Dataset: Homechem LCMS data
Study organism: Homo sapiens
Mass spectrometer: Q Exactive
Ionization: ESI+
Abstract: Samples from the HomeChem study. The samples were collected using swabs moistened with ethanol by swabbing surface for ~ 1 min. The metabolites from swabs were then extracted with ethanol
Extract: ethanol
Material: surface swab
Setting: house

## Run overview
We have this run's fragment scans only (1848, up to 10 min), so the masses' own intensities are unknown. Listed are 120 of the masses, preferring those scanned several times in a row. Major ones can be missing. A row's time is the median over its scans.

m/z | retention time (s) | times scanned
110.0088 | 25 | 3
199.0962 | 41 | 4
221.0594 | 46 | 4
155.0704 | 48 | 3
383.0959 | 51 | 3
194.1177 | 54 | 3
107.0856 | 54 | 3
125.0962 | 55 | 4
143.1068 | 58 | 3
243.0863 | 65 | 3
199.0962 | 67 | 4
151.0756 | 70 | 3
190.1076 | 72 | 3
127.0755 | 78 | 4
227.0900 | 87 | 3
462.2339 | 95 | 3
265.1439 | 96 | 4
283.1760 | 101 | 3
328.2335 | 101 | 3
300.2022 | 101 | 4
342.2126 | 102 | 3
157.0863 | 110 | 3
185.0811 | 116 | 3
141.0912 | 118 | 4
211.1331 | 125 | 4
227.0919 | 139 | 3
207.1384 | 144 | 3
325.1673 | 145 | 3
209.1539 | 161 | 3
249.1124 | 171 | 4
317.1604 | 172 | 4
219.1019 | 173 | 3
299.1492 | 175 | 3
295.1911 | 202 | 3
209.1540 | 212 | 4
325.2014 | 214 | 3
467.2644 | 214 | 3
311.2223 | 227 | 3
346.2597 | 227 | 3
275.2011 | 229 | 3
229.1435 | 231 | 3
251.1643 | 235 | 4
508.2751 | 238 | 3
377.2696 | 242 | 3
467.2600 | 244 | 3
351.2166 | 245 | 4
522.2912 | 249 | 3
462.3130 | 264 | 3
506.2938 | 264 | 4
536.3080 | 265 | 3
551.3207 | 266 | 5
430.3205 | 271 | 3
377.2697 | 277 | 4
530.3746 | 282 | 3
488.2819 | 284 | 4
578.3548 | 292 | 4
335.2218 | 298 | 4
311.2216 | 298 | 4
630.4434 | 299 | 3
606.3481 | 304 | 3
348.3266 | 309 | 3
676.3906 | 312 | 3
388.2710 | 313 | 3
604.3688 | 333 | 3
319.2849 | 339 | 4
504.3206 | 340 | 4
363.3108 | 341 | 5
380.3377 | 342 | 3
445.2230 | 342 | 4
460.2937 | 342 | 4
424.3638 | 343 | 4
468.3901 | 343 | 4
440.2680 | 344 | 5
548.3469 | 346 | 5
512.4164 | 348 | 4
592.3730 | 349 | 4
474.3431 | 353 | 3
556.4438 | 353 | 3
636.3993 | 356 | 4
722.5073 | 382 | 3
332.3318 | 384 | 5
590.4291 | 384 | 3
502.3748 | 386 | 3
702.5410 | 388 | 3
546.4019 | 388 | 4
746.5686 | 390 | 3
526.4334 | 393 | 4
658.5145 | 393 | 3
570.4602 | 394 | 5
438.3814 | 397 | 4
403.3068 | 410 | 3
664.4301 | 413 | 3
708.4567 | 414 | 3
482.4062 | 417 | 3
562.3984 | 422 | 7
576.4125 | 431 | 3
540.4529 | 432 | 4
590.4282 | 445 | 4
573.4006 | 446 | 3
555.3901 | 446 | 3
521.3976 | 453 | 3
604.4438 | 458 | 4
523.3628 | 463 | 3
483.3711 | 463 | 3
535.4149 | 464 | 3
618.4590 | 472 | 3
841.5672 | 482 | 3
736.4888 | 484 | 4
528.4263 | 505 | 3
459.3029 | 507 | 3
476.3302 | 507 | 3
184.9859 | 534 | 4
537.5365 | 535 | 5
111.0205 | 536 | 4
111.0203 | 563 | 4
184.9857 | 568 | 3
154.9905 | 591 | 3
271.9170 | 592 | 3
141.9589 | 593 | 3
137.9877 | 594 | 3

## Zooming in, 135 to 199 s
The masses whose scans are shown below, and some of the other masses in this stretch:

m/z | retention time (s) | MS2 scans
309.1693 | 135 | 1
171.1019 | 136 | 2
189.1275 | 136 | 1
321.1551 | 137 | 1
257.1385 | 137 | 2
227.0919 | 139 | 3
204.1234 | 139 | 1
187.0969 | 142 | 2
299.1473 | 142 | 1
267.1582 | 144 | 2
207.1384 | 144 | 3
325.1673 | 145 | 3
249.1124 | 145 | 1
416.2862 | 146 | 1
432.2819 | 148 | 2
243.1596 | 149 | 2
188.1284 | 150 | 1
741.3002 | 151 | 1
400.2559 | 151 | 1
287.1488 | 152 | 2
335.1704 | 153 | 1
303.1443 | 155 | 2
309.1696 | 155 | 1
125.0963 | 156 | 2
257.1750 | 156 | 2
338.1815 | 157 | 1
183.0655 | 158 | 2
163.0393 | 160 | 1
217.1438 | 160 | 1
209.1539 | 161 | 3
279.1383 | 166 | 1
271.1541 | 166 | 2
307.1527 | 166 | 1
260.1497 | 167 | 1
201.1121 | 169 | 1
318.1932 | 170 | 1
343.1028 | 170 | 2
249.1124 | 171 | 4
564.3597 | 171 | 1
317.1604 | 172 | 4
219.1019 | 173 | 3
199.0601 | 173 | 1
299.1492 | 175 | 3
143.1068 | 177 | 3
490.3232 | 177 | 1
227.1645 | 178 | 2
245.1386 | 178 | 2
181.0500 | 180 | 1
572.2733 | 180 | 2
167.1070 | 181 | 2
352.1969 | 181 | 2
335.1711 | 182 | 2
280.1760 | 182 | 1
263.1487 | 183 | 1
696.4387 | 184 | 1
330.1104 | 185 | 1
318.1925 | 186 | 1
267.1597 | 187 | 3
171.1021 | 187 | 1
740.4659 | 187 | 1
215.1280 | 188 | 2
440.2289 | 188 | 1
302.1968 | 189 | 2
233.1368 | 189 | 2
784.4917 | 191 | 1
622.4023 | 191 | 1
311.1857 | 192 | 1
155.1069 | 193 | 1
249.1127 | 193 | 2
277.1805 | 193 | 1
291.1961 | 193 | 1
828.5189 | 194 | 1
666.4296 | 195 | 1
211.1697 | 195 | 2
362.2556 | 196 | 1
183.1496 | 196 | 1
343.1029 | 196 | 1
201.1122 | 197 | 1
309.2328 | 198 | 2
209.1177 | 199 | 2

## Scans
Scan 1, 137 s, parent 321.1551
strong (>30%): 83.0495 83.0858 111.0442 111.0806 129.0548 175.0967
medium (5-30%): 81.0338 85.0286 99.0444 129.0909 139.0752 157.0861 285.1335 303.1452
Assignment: Likely formula C14H24O8 ([M+H]+, ion C14H25O8+). Class: Hydroxy acids and derivatives.
Peak assignments:
- 81.0338 C5H5O+
- 83.0495 C5H7O+
- 83.0858 C6H11+
- 85.0286 C4H5O2+
- 99.0444 C5H7O2+
- 111.0442 C6H7O2+
- 111.0806 C7H11O+
- 129.0548 C6H9O3+ (C8H16O5 lost)
- 129.0909 C7H13O2+ (C7H12O6 lost)
- 139.0752 C8H11O2+ (C6H14O6 lost)
- 157.0861 C8H13O3+ (C6H12O5 lost)
- 175.0967 C8H15O4+ (C6H10O4 lost)
- 285.1335 C14H21O6+ (2 H2O lost)
- 303.1452 C14H23O7+ (H2O lost)

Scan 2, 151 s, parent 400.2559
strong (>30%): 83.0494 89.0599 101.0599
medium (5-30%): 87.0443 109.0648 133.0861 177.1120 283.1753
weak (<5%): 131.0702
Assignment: Likely formula C17H34O9 ([M+NH4]+, ion C17H38NO9+).
Peak assignments:
- 83.0494 C5H7O+
- 87.0443 C4H7O2+
- 89.0599 C4H9O2+
- 101.0599 C5H9O2+
- 109.0648 C7H9O+
- 131.0702 C6H11O3+
- 133.0861 C6H13O3+
- 177.1120 C8H17O4+
- 283.1753 C12H27O7+ (C5H11NO2 lost)

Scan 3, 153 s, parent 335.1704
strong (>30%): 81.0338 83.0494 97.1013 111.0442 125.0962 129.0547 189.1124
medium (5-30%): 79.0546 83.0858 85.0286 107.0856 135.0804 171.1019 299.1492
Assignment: Likely formula C15H26O8 ([M+H]+, ion C15H27O8+).
Peak assignments:
- 79.0546 C6H7+
- 81.0338 C5H5O+
- 83.0494 C5H7O+
- 83.0858 C6H11+
- 85.0286 C4H5O2+
- 97.1013 C7H13+
- 107.0856 C8H11+
- 111.0442 C6H7O2+
- 125.0962 C8H13O+
- 129.0547 C6H9O3+
- 135.0804 C9H11O+
- 171.1019 C9H15O3+ (C6H12O5 lost)
- 189.1124 C9H17O4+ (C6H10O4 lost)
- 299.1492 C15H23O6+ (2 H2O lost)

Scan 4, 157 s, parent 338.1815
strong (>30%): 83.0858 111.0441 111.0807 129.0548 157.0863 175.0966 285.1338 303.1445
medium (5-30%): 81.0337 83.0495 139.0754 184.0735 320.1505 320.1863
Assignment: Likely formula C14H24O8 ([M+NH4]+, ion C14H28NO8+).
Peak assignments:
- 81.0337 C5H5O+
- 83.0495 C5H7O+
- 83.0858 C6H11+
- 111.0441 C6H7O2+
- 111.0807 C7H11O+
- 129.0548 C6H9O3+
- 139.0754 C8H11O2+
- 157.0863 C8H13O3+ (C6H15NO5 lost)
- 175.0966 C8H15O4+ (C6H13NO4 lost)
- 285.1338 C14H21O6+ (2 H2O + NH3 lost)
- 303.1445 C14H23O7+ (H2O + NH3 lost)

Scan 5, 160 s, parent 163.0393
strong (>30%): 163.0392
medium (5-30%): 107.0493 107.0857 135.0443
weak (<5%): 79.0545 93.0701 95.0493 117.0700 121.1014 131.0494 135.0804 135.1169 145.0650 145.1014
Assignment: Composition C9H7O3+; not identified further.
Peak assignments:
- 79.0545 C6H7+ (C3O3 lost)
- 107.0493 C7H7O+ (C2O2 lost)
- 135.0443 C8H7O2+ (CO lost)
- 163.0392 C9H7O3+ precursor

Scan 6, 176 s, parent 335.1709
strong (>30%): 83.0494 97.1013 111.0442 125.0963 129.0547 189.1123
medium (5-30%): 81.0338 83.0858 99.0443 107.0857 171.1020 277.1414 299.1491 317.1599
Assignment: Likely formula C15H26O8 ([M+H]+, ion C15H27O8+).
Peak assignments:
- 81.0338 C5H5O+
- 83.0494 C5H7O+
- 83.0858 C6H11+
- 97.1013 C7H13+
- 99.0443 C5H7O2+
- 107.0857 C8H11+
- 111.0442 C6H7O2+
- 125.0963 C8H13O+
- 129.0547 C6H9O3+
- 171.1020 C9H15O3+ (C6H12O5 lost)
- 189.1123 C9H17O4+ (C6H10O4 lost)
- 299.1491 C15H23O6+ (2 H2O lost)
- 317.1599 C15H25O7+ (H2O lost)

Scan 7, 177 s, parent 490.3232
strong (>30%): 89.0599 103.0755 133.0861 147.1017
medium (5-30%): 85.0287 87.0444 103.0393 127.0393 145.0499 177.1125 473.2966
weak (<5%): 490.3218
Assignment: [M+NH4]+ of C21H44O11, probably COCCOCCOCCOCCOCCOCCOCCOCCOCCOCCO. Class: Organooxygen compounds.
Chance of each structure for C21H44O11 [M+NH4]+:
- 0.75 COCCOCCOCCOCCOCCOCCOCCOCCOCCOCCO
- 0.25 other
Peak assignments:
- 85.0287 C4H5O2+
- 87.0444 C4H7O2+
- 89.0599 C4H9O2+
- 103.0393 C4H7O3+
- 103.0755 C5H11O2+ (piece *CCOCCOC)
- 127.0393 C6H7O3+
- 133.0861 C6H13O3+
- 145.0499 C6H9O4+
- 147.1017 C7H15O3+ (piece *CCOCCOCCOC)
- 177.1125 C8H17O4+
- 473.2966 C21H45O11+ (NH3 lost)
- 490.3218 C21H48NO11+ precursor

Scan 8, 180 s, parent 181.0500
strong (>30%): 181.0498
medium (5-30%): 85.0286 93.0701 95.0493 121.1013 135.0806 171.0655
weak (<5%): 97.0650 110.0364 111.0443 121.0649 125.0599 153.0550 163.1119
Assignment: Composition C9H9O4+; not identified further.
Peak assignments:
- 85.0286 C4H5O2+ (C5H4O2 lost)
- 93.0701 C7H9+ (C2O4 lost)
- 95.0493 C6H7O+ (C3H2O3 lost)
- 97.0650 C6H9O+ (C3O3 lost)
- 110.0364 C6H6O2+•
- 111.0443 C6H7O2+ (C3H2O2 lost)
- 125.0599 C7H9O2+ (C2O2 lost)
- 153.0550 C8H9O3+ (CO lost)
- 181.0498 C9H9O4+ precursor

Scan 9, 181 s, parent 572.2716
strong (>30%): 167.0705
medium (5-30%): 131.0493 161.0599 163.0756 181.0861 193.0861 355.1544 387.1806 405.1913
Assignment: Tentatively Ssioriside, COc1cc(CC(CO)C(COC2OCC(O)C(O)C2O)Cc2cc(OC)c(O)c(OC)c2)cc(OC)c1O or a related isomer (C27H38O12, [M+NH4]+).
Peak assignments:
- 131.0493 C9H7O+
- 161.0599 C10H9O2+
- 163.0756 C10H11O2+
- 167.0705 C9H11O3+
- 181.0861 C10H13O3+
- 193.0861 C11H13O3+
- 405.1913 C22H29O7+ (C5H13NO5 lost)

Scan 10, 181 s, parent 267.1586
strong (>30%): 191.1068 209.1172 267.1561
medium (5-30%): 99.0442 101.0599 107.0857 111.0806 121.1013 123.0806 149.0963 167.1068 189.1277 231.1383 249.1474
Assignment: Mass differences fit H2O to 249.1474, 2 H2O to 231.1383, C6H10O4 to 121.1013. Low-mass fragments fit 149.0963 C10H13O+, 123.0806 C8H11O+, 121.1013 C9H13+, 111.0806 C7H11O+, 107.0857 C8H11+, 101.0599 C5H9O2+, 99.0442 C5H7O2+. Formula: undetermined. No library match.

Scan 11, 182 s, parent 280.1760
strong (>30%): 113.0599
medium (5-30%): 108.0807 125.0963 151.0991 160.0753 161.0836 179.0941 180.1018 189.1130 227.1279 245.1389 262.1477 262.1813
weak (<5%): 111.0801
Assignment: Ion formula probably C12H26NO6+.
Peak assignments:
- 108.0807 C7H10N+
- 111.0801 C7H11O+
- 113.0599 C6H9O2+
- 125.0963 C8H13O+
- 161.0836 C10H11NO+•
- 179.0941 C10H13NO2+•
- 180.1018 C10H14NO2+
- 189.1130 C9H17O4+ (C3H9NO2 lost)
- 227.1279 C12H19O4+ (2 H2O + NH3 lost)
- 245.1389 C12H21O5+ (H2O + NH3 lost)

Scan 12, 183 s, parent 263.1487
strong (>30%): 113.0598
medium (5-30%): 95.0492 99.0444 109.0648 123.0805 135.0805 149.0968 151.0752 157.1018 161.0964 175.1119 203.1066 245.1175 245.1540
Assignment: Likely formula C12H22O6 ([M+H]+, ion C12H23O6+).
Peak assignments:
- 95.0492 C6H7O+
- 99.0444 C5H7O2+ (C7H16O4 lost)
- 109.0648 C7H9O+
- 113.0598 C6H9O2+ (C6H14O4 lost)
- 123.0805 C8H11O+
- 135.0805 C9H11O+
- 149.0968 C10H13O+
- 151.0752 C9H11O2+
- 161.0964 C11H13O+

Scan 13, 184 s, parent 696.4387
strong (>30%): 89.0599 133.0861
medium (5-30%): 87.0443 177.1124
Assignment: [M+NH4]+ of C30H62O16, probably HO-PEG15-OH, OCCOCCOCCOCCOCCOCCOCCOCCOCCOCCOCCOCCOCCOCCOCCO. Class: Organooxygen compounds.
Chance of each structure for C30H62O16 [M+NH4]+:
- 0.89 HO-PEG15-OH, OCCOCCOCCOCCOCCOCCOCCOCCOCCOCCOCCOCCOCCOCCOCCO
- 0.11 other
Peak assignments:
- 87.0443 C4H7O2+
- 89.0599 C4H9O2+ (piece *CCOCCO)
- 133.0861 C6H13O3+ (piece *CCOCCOCCO)
- 177.1124 C8H17O4+ (piece *CCOCCOCCOCCO)

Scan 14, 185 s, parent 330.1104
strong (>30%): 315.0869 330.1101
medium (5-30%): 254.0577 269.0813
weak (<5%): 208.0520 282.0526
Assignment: Reads as metal adduct ion.

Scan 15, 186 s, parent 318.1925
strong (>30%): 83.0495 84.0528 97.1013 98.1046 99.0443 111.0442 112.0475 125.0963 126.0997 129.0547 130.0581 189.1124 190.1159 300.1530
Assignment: Low-mass fragments fit 129.0547 C6H9O3+, 125.0963 C8H13O+, 111.0442 C6H7O2+, 99.0443 C5H7O2+, 97.1013 C7H13+, 83.0495 C5H7O+. Formula: undetermined. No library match.

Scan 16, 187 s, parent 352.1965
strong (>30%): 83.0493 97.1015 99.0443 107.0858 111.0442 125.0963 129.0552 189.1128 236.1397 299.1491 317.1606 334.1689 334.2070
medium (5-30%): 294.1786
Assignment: Comes out with scan 6, and the two masses fit one molecule, C15H26O8, as [M+H]+ there and [M+NH4]+ here. So this ion is probably C15H30NO8+.
Peak assignments:
- 83.0493 C5H7O+
- 97.1015 C7H13+
- 99.0443 C5H7O2+
- 107.0858 C8H11+
- 111.0442 C6H7O2+
- 125.0963 C8H13O+
- 129.0552 C6H9O3+
- 189.1128 C9H17O4+ (C6H13NO4 lost)
- 299.1491 C15H23O6+ (2 H2O + NH3 lost)
- 317.1606 C15H25O7+ (H2O + NH3 lost)

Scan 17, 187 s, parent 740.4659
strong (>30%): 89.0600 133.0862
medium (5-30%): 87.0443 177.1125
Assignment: [M+NH4]+ of C32H66O17, probably HO-PEG16-OH, OCCOCCOCCOCCOCCOCCOCCOCCOCCOCCOCCOCCOCCOCCOCCOCCO.
Chance of each structure for C32H66O17 [M+NH4]+:
- 0.84 HO-PEG16-OH, OCCOCCOCCOCCOCCOCCOCCOCCOCCOCCOCCOCCOCCOCCOCCOCCO
- 0.16 other
Peak assignments:
- 87.0443 C4H7O2+
- 89.0600 C4H9O2+ (piece *CCOCCO)
- 133.0862 C6H13O3+ (piece *CCOCCOCCO)
- 177.1125 C8H17O4+ (piece *CCOCCOCCOCCO)

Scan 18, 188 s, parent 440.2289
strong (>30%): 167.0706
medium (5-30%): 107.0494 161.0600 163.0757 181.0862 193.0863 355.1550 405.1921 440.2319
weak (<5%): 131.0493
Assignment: [M+NH4]+ of C22H30O8; best candidate, uncertain: 5,5'-Dimethoxysecoisolariciresinol, COc1cc(CC(CO)C(CO)Cc2cc(OC)c(O)c(OC)c2)cc(OC)c1O. Class: Dibenzylbutane lignans.
Chance of each structure for C22H30O8 [M+NH4]+:
- 0.54 5,5'-Dimethoxysecoisolariciresinol, COc1cc(CC(CO)C(CO)Cc2cc(OC)c(O)c(OC)c2)cc(OC)c1O
- 0.46 other
Peak assignments:
- 107.0494 C7H7O+
- 131.0493 C9H7O+
- 161.0600 C10H9O2+
- 163.0757 C10H11O2+
- 167.0706 C9H11O3+
- 181.0862 C10H13O3+
- 193.0863 C11H13O3+
- 355.1550 C21H23O5+
- 405.1921 C22H29O7+ (H2O + NH3 lost)
- 440.2319 C22H34NO8+ precursor

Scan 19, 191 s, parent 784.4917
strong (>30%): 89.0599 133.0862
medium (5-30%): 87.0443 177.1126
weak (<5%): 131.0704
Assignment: [M+NH4]+ of C34H70O18, probably HO-PEG17-OH, OCCOCCOCCOCCOCCOCCOCCOCCOCCOCCOCCOCCOCCOCCOCCOCCOCCO.
Chance of each structure for C34H70O18 [M+NH4]+:
- 0.87 HO-PEG17-OH, OCCOCCOCCOCCOCCOCCOCCOCCOCCOCCOCCOCCOCCOCCOCCOCCOCCO
- 0.13 other
Peak assignments:
- 87.0443 C4H7O2+
- 89.0599 C4H9O2+ (piece *CCOCCO)
- 131.0704 C6H11O3+
- 133.0862 C6H13O3+ (piece *CCOCCOCCO)
- 177.1126 C8H17O4+ (piece *CCOCCOCCOCCO)

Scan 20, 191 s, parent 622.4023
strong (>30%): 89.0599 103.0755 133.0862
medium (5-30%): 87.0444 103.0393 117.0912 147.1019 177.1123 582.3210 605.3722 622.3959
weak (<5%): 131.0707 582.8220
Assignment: [M+NH4]+ of C27H56O14; best candidate, uncertain: COCCOCCOCCOCCOCCOCCOCCOCCOCCOCCOCCOCCOCCO. Class: Organooxygen compounds.
Chance of each structure for C27H56O14 [M+NH4]+:
- 0.63 COCCOCCOCCOCCOCCOCCOCCOCCOCCOCCOCCOCCOCCO
- 0.37 other
Peak assignments:
- 87.0444 C4H7O2+
- 89.0599 C4H9O2+
- 103.0393 C4H7O3+
- 103.0755 C5H11O2+
- 117.0912 C6H13O2+
- 131.0707 C6H11O3+
- 133.0862 C6H13O3+
- 147.1019 C7H15O3+
- 177.1123 C8H17O4+
- 622.3959 C27H60NO14+ precursor

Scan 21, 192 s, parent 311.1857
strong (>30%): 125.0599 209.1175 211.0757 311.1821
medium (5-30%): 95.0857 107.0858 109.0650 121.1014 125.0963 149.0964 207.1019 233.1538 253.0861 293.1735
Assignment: Likely calcium adduct ion: CaC11H31N2O5+.

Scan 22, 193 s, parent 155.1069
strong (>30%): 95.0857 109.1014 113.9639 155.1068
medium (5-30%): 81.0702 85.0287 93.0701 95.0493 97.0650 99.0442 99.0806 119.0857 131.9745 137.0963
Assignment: Likely formula C9H14O2 ([M+H]+, ion C9H15O2+).
Peak assignments:
- 81.0702 C6H9+ (C3H6O2 lost)
- 85.0287 C4H5O2+ (C5H10 lost)
- 93.0701 C7H9+ (C2H6O2 lost)
- 95.0493 C6H7O+ (C3H8O lost)
- 95.0857 C7H11+ (C2H4O2 lost)
- 97.0650 C6H9O+ (C3H6O lost)
- 99.0442 C5H7O2+ (C4H8 lost)
- 99.0806 C6H11O+ (C3H4O lost)
- 109.1014 C8H13+ (CH2O2 lost)
- 119.0857 C9H11+ (2 H2O lost)
- 137.0963 C9H13O+ (H2O lost)
- 155.1068 C9H15O2+ precursor

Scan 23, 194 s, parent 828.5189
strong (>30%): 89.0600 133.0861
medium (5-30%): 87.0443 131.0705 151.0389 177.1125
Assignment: [M+NH4]+ of C36H74O19; best candidate, uncertain: OCCOCCOCCOCCOCCOCCOCCOCCOCCOCCOCCOCCOCCOCCOCCOCCOCCOCCO. Class: Organooxygen compounds.
Chance of each structure for C36H74O19 [M+NH4]+:
- 0.69 OCCOCCOCCOCCOCCOCCOCCOCCOCCOCCOCCOCCOCCOCCOCCOCCOCCOCCO
- 0.31 other
Peak assignments:
- 87.0443 C4H7O2+
- 89.0600 C4H9O2+
- 131.0705 C6H11O3+
- 133.0861 C6H13O3+
- 151.0389 C8H7O3+
- 177.1125 C8H17O4+

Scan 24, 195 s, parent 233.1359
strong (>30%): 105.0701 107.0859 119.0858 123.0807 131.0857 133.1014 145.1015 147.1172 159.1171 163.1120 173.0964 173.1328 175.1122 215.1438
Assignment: Low-mass fragments fit 173.1328 C13H17+, 159.1171 C12H15+, 147.1172 C11H15+, 145.1015 C11H13+, 133.1014 C10H13+, 131.0857 C10H11+, 119.0858 C9H11+, 107.0859 C8H11+, 105.0701 C8H9+. Formula: undetermined. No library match.

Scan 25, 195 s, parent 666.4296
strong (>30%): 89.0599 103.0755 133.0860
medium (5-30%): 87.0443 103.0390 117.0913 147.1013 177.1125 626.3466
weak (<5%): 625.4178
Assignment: [M+NH4]+ of C29H60O15, probably COCCOCCOCCOCCOCCOCCOCCOCCOCCOCCOCCOCCOCCOCCO.
Chance of each structure for C29H60O15 [M+NH4]+:
- 0.70 COCCOCCOCCOCCOCCOCCOCCOCCOCCOCCOCCOCCOCCOCCO
- 0.30 other
Peak assignments:
- 87.0443 C4H7O2+
- 89.0599 C4H9O2+
- 103.0390 C4H7O3+
- 103.0755 C5H11O2+ (piece *CCOCCOC)
- 117.0913 C6H13O2+
- 133.0860 C6H13O3+
- 147.1013 C7H15O3+ (piece *CCOCCOCCOC)
- 177.1125 C8H17O4+

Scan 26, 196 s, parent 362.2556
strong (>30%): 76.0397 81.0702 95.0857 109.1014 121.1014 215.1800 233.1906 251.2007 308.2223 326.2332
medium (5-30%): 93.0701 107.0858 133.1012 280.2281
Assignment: Likely formula C18H35NO6 ([M+H]+, ion C18H36NO6+). Class: Carboxylic acids and derivatives.
Chance of each structure for C18H35NO6 [M+H]+:
- 0.16 O=C(O)CNC(=O)CCCCCCCC(O)C(O)CCCCCCO (in silico)
- 0.84 other
Peak assignments:
- 76.0397 C2H6NO2+
- 81.0702 C6H9+
- 93.0701 C7H9+
- 95.0857 C7H11+
- 107.0858 C8H11+
- 109.1014 C8H13+
- 121.1014 C9H13+
- 133.1012 C10H13+
- 215.1800 C16H23+
- 233.1906 C16H25O+
- 251.2007 C16H27O2+
- 280.2281 C17H30NO2+
- 308.2223 C18H30NO3+ (3 H2O lost)
- 326.2332 C18H32NO4+ (2 H2O lost)

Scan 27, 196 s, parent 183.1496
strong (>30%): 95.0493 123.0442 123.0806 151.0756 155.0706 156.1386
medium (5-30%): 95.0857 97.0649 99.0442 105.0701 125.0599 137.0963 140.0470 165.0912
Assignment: Likely formula C10H18N2O ([M+H]+, ion C10H19N2O+). This scan alone may not settle the call.
Peak assignments:
- 95.0493 C6H7O+ (C4H12N2 lost)
- 95.0857 C7H11+ (C3H8N2O lost)
- 97.0649 C6H9O+ (C4H10N2 lost)
- 105.0701 C8H9+
- 123.0806 C8H11O+ (C2H8N2 lost)
- 137.0963 C9H13O+ (CH6N2 lost)
- 156.1386 C9H18NO+ (HCN lost)

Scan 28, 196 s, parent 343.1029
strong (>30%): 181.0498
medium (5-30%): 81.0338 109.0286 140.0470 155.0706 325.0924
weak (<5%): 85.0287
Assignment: Tentatively COc1cc(C(=O)OCC2OC(O)C(O)C(O)C2O)cc(OC)c1O or a related isomer (C15H20O10, [M+H-H2O]+). Class: Tannins.
Peak assignments:
- 81.0338 C5H5O+
- 85.0287 C4H5O2+
- 109.0286 C6H5O2+
- 155.0706 C8H11O3+ (C7H8O6 lost)
- 181.0498 C9H9O4+ (C6H10O5 lost)
- 325.0924 C15H17O8+ (H2O lost)

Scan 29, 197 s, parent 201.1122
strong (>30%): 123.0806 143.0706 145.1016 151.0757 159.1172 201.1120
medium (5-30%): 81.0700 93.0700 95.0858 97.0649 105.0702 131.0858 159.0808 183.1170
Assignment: Ion formula probably C10H17O4+.
Peak assignments:
- 81.0700 C6H9+ (C4H8O4 lost)
- 93.0700 C7H9+ (C3H8O4 lost)
- 95.0858 C7H11+ (C3H6O4 lost)
- 97.0649 C6H9O+ (C4H8O3 lost)
- 105.0702 C8H9+
- 123.0806 C8H11O+ (C2H6O3 lost)
- 143.0706 C7H11O3+ (C3H6O lost)
- 151.0757 C9H11O2+
- 201.1120 C10H17O4+ precursor

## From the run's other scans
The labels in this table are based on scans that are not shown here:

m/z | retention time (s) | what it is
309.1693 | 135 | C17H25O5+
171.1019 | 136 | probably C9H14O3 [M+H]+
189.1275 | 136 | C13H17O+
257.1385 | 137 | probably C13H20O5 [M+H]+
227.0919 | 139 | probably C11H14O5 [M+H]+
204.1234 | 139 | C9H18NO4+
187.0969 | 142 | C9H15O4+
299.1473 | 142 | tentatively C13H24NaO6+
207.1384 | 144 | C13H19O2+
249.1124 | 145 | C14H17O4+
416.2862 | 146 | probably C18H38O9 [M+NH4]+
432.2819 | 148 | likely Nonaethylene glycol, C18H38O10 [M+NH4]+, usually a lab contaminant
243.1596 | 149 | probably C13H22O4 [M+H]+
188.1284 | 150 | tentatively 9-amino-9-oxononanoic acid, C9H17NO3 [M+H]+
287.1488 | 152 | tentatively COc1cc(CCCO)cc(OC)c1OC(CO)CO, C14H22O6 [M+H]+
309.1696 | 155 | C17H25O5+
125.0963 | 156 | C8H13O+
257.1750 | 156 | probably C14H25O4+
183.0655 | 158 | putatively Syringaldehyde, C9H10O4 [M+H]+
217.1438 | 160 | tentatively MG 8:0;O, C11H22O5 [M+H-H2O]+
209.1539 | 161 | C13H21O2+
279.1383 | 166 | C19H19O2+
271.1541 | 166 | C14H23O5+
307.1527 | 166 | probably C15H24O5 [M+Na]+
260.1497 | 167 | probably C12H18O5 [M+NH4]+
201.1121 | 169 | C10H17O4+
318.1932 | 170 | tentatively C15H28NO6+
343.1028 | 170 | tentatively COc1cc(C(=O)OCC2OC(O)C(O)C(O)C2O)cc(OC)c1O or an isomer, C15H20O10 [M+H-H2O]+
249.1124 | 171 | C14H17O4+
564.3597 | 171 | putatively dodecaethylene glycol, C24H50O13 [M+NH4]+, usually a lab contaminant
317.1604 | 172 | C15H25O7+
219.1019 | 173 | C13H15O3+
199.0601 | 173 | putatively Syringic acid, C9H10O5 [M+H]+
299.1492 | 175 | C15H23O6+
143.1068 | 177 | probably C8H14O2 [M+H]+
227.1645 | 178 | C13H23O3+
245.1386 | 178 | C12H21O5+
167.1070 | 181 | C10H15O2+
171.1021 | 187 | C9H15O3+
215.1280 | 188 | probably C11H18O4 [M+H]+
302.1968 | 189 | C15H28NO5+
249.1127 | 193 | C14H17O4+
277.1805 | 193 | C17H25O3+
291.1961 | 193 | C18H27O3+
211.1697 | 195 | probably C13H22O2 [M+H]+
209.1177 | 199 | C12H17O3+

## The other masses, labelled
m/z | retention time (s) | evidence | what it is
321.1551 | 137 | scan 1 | probably C14H24O8 [M+H]+
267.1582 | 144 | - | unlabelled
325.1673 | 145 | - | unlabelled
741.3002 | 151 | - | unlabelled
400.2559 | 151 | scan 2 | probably C17H34O9 [M+NH4]+
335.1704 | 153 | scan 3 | probably C15H26O8 [M+H]+
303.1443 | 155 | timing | probably [M+H-H2O]+ of the molecule that gives 338.1815 (C14H24O8)
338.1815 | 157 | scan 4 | probably C14H24O8 [M+NH4]+
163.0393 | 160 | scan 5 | C9H7O3+
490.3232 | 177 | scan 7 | likely COCCOCCOCCOCCOCCOCCOCCOCCOCCOCCO, C21H44O11 [M+NH4]+, usually a lab contaminant
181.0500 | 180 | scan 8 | C9H9O4+
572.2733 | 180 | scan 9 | tentatively Ssioriside or an isomer, C27H38O12 [M+NH4]+
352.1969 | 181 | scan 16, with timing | probably [M+NH4]+ of the molecule that gives 335.1711 (C15H26O8)
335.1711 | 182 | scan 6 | probably C15H26O8 [M+H]+
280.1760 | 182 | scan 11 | tentatively C12H26NO6+
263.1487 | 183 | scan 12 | probably C12H22O6 [M+H]+
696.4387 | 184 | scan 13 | likely HO-PEG15-OH, C30H62O16 [M+NH4]+, usually a lab contaminant
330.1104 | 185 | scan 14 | probably a metal adduct ion
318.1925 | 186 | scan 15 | unlabelled
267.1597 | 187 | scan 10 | unlabelled
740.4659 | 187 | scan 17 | likely HO-PEG16-OH, C32H66O17 [M+NH4]+, usually a lab contaminant
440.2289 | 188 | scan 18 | tentatively 5,5'-Dimethoxysecoisolariciresinol, C22H30O8 [M+NH4]+
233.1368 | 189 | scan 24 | unlabelled
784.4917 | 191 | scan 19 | likely HO-PEG17-OH, C34H70O18 [M+NH4]+, usually a lab contaminant
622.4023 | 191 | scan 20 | tentatively COCCOCCOCCOCCOCCOCCOCCOCCOCCOCCOCCOCCOCCO, C27H56O14 [M+NH4]+, usually a lab contaminant
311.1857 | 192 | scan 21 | probably a calcium adduct ion
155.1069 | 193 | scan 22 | probably C9H14O2 [M+H]+
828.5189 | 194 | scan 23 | tentatively OCCOCCOCCOCCOCCOCCOCCOCCOCCOCCOCCOCCOCCOCCOCCOCCOCCOCCO, C36H74O19 [M+NH4]+, usually a lab contaminant
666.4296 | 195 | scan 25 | likely COCCOCCOCCOCCOCCOCCOCCOCCOCCOCCOCCOCCOCCOCCO, C29H60O15 [M+NH4]+, usually a lab contaminant
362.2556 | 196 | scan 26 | probably C18H35NO6 [M+H]+
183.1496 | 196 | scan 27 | probably C10H18N2O [M+H]+
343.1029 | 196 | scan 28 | tentatively COc1cc(C(=O)OCC2OC(O)C(O)C(O)C2O)cc(OC)c1O or an isomer, C15H20O10 [M+H-H2O]+
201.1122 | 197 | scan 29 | tentatively C10H17O4+
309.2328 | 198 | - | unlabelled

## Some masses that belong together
- At 157 s, 2 masses probably come from one molecule, C14H24O8: 338.1815 [M+NH4]+ and 303.1443 [M+H-H2O]+.
- At 182 s, 2 masses probably come from one molecule, C15H26O8: 335.1711 [M+H]+ and 352.1969 [M+NH4]+.